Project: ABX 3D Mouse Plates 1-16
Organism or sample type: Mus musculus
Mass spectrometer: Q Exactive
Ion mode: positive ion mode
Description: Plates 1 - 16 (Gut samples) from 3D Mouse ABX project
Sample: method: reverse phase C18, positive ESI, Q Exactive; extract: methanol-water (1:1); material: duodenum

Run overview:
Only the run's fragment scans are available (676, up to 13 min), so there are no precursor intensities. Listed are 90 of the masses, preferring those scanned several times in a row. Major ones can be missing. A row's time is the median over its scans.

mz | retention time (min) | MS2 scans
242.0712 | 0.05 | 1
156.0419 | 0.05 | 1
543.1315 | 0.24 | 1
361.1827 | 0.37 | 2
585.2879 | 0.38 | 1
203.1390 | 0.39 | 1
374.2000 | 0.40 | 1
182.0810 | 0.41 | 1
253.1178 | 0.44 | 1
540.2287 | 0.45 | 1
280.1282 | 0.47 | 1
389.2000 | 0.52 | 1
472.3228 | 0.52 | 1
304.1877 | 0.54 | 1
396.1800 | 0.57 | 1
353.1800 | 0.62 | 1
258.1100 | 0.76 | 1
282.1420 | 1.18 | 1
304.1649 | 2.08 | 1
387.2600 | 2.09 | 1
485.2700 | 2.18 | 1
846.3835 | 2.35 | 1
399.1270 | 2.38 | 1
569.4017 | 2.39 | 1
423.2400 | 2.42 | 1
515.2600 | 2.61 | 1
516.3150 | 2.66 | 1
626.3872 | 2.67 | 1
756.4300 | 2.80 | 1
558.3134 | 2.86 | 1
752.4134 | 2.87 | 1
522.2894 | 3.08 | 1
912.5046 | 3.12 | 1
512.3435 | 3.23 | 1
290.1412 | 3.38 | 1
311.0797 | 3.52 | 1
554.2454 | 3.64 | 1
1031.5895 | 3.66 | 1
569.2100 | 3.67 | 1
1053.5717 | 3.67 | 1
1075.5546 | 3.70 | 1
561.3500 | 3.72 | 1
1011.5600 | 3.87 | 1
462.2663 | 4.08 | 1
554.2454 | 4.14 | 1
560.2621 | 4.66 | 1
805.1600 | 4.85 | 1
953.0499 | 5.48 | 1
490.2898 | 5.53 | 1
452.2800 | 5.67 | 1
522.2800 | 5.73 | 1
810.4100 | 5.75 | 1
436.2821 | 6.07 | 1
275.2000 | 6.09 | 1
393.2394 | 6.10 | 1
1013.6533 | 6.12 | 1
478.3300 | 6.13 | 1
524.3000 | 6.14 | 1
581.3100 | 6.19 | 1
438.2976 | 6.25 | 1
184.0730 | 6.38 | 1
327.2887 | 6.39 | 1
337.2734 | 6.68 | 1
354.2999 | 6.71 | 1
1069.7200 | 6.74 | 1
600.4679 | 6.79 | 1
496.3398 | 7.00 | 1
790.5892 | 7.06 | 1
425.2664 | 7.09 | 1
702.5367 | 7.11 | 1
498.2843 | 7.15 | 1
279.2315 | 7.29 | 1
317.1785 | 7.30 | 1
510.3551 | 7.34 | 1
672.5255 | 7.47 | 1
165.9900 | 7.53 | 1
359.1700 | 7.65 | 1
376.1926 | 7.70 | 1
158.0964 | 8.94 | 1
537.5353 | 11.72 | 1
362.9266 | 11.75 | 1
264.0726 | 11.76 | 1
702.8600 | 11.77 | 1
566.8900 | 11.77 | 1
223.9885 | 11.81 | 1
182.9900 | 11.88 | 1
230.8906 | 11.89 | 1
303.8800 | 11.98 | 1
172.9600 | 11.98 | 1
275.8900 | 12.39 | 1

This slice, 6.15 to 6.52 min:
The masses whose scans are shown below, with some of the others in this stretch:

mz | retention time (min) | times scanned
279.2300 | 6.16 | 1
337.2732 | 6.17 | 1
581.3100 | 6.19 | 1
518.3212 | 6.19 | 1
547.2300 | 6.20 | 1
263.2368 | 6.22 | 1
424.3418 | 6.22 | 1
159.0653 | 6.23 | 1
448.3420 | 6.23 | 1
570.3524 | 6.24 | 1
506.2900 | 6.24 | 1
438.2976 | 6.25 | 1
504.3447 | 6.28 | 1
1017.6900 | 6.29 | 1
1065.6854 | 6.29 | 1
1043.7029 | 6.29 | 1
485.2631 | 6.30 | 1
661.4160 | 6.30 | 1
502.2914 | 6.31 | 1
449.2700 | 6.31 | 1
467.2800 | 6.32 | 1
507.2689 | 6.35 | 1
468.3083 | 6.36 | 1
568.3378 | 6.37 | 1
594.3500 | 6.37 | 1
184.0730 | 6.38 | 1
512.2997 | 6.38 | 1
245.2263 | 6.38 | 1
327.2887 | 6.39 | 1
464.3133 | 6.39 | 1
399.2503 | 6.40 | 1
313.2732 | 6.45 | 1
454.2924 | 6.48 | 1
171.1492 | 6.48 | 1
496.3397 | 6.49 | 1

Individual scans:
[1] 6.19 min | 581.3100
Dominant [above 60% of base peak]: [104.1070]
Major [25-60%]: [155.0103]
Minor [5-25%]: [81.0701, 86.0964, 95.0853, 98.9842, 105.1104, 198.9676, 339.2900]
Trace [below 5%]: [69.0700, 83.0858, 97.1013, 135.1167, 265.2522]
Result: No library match. No confident formula. By mass alone: 104.1070 C5H14NO+, 95.0853 C7H11+, 86.0964 C5H12N+, 81.0701 C6H9+.

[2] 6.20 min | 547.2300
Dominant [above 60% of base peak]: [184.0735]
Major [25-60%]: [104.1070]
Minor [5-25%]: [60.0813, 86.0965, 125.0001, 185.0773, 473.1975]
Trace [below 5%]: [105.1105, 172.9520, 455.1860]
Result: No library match. No confident formula. By mass alone: 104.1070 C5H14NO+, 86.0965 C5H12N+, 60.0813 C3H10N+.

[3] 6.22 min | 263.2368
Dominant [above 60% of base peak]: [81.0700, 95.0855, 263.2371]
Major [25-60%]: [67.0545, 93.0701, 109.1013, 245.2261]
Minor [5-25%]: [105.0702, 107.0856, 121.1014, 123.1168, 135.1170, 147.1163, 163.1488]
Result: The ion is C18H31O+. Confidence 1.00. Class: Fatty Acyls.

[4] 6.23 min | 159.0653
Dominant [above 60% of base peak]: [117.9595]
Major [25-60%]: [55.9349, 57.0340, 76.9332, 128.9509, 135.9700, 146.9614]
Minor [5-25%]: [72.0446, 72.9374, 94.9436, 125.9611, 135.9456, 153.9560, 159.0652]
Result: Ion C7H11O4+, likely [M+H]+ of C7H10O4; structure open. Much of the strong signal is not assigned to this ion.

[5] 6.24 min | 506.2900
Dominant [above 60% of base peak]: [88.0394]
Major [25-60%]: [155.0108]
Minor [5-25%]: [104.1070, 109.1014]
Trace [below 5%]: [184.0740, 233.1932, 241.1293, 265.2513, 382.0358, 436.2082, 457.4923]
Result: A weak lead: LPS O-18:3, C24H44NO8P, [M+H]+. Confidence 0.53.

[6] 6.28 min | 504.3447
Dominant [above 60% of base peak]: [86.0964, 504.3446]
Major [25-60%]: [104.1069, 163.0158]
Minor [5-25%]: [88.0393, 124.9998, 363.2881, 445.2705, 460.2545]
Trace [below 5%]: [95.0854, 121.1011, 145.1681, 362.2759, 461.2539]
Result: Best ion formula, uncertain: C26H51NO6P+. Confidence 0.84. Class: Glycerophospholipids.

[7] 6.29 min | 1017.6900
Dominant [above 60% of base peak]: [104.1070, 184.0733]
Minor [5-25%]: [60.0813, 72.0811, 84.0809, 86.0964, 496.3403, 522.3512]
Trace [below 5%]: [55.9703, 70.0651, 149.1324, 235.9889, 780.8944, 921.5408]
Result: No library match. No confident formula. By mass alone: 104.1070 C5H14NO+, 86.0964 C5H12N+, 84.0809 C5H10N+, 72.0811 C4H10N+, 60.0813 C3H10N+.

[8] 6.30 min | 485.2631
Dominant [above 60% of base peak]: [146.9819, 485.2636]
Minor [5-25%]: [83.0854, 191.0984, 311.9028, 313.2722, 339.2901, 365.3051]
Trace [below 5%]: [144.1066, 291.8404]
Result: Best ion formula, uncertain: C23H43NaO7P+. This ion alone may not settle the call. Confidence 0.86.

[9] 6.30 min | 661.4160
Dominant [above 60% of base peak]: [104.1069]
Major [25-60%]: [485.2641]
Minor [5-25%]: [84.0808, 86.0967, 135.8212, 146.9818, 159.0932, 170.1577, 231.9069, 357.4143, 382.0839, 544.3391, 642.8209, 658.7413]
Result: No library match. No confident formula. By mass alone: 104.1069 C5H14NO+, 86.0967 C5H12N+, 84.0808 C5H10N+.

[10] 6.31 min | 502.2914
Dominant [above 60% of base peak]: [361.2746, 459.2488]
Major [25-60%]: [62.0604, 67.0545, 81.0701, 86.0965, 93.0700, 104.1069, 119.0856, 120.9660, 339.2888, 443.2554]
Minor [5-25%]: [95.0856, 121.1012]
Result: Ion C23H46NNaO7P+, likely [M+Na]+ of C23H46NO7P; structure open. Confidence 0.96. Class: Glycerophospholipids.

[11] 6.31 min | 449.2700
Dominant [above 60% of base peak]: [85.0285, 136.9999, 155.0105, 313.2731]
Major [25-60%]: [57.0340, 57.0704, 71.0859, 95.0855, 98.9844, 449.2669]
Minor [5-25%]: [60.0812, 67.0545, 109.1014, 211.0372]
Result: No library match. No confident formula. By mass alone: 95.0855 C7H11+, 85.0285 C4H5O2+, 71.0859 C5H11+, 57.0704 C4H9+, 57.0340 C3H5O+.

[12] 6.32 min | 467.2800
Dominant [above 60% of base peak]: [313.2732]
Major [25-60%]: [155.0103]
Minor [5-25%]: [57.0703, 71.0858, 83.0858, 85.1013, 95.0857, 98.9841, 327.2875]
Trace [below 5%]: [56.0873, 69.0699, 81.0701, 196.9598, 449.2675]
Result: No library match. No confident formula. By mass alone: 95.0857 C7H11+, 85.1013 C6H13+, 83.0858 C6H11+, 71.0858 C5H11+, 57.0703 C4H9+.

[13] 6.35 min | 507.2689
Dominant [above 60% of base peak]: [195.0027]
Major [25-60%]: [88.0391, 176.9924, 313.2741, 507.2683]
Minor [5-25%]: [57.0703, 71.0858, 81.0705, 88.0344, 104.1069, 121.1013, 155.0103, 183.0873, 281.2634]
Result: Peaks explained: 313.2741 C19H37O3+, 195.0027 C3H9NaO6P+, 176.9924 C3H7NaO5P+, 121.1013 C9H13+, 71.0858 C5H11+, 57.0703 C4H9+. A weak lead: LPG 16:0, C22H45O9P, [M+Na]+. Confidence 0.61.

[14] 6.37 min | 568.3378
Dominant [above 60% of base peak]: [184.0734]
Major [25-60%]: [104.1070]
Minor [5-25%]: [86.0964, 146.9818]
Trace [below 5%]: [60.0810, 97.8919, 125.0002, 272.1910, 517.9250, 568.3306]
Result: Peaks explained: 184.0734 C5H15NO4P+, 125.0002 C2H6O4P+, 104.1070 C5H14NO+, 86.0964 C5H12N+. A weak lead: LPC 22:6, C30H50NO7P, [M+H]+. Confidence 0.55.

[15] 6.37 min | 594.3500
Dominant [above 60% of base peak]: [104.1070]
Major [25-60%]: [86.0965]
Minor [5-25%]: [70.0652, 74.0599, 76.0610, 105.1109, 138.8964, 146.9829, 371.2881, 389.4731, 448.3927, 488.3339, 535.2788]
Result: Peaks explained: 535.2788 C27H45NaO7P+, 104.1070 C5H14NO+, 86.0965 C5H12N+, 70.0652 C4H8N+. A weak lead: LPC 22:4, C30H54NO7P, [M+Na]+. Confidence 0.60.

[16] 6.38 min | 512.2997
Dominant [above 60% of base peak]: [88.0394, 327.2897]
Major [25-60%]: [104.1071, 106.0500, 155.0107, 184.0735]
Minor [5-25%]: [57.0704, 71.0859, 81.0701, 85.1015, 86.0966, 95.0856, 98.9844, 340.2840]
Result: Peaks explained: 327.2897 C20H39O3+, 184.0735 C5H15NO4P+, 88.0394 C3H6NO2+. A weak lead: LPS 17:0, C23H46NO9P, [M+H]+. Confidence 0.57.

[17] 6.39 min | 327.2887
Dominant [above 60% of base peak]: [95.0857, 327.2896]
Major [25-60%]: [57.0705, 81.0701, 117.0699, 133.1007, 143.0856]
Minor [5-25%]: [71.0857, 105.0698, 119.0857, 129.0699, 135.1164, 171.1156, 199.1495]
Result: Peaks explained: 117.0699 C9H9+, 95.0857 C7H11+, 81.0701 C6H9+, 57.0705 C4H9+. A weak lead: MG 17:0, C20H40O4, [M+H-H2O]+. Confidence 0.56.

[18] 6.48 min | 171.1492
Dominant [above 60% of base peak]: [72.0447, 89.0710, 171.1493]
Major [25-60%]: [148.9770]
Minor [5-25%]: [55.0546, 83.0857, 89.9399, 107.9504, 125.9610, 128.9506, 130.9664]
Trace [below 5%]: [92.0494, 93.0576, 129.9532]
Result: Tentatively 3-Cyclohexyl-1,1-dimethylurea, CN(C)C(=O)NC1CCCCC1 or a related isomer (C9H18N2O, [M+H]+). Confidence 0.64.
Ranked candidates for C9H18N2O [M+H]+:
3-Cyclohexyl-1,1-dimethylurea, CN(C)C(=O)NC1CCCCC1: 0.35
other: 0.65

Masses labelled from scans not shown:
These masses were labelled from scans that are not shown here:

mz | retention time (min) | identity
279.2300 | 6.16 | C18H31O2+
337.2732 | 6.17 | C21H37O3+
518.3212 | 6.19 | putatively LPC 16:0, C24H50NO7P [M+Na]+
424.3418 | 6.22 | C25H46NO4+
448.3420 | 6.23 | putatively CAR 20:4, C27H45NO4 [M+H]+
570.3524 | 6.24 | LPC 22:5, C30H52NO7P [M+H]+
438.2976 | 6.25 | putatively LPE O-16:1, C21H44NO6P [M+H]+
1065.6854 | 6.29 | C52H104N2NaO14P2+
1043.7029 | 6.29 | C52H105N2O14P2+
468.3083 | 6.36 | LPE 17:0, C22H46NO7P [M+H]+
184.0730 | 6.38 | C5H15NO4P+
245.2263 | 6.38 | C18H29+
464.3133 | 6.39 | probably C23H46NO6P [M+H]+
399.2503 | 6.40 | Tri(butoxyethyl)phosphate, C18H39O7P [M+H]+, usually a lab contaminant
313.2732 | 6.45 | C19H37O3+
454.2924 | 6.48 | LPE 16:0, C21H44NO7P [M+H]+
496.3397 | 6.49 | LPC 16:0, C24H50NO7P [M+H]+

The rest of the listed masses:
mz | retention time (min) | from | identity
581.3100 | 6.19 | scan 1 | no label
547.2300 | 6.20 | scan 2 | no label
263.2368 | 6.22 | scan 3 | C18H31O+
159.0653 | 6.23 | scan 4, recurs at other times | probably C7H10O4 [M+H]+ (the spectrum may be mixed) (perhaps background, or a peak's tail)
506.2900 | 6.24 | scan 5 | tentatively LPS O-18:3, C24H44NO8P [M+H]+
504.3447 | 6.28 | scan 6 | tentatively C26H51NO6P+
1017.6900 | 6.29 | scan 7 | no label
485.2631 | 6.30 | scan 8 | tentatively C23H43NaO7P+
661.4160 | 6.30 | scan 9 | no label
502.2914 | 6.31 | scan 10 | probably C23H46NO7P [M+Na]+
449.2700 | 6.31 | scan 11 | no label
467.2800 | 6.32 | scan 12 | no label
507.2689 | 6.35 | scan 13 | tentatively LPG 16:0, C22H45O9P [M+Na]+
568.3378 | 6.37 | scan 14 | tentatively LPC 22:6, C30H50NO7P [M+H]+
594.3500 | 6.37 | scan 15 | tentatively LPC 22:4, C30H54NO7P [M+Na]+
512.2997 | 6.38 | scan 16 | tentatively LPS 17:0, C23H46NO9P [M+H]+
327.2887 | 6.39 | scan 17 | tentatively MG 17:0, C20H40O4 [M+H-H2O]+
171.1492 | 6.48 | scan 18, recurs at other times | tentatively 3-Cyclohexyl-1,1-dimethylurea or an isomer, C9H18N2O [M+H]+ (perhaps background, or a peak's tail)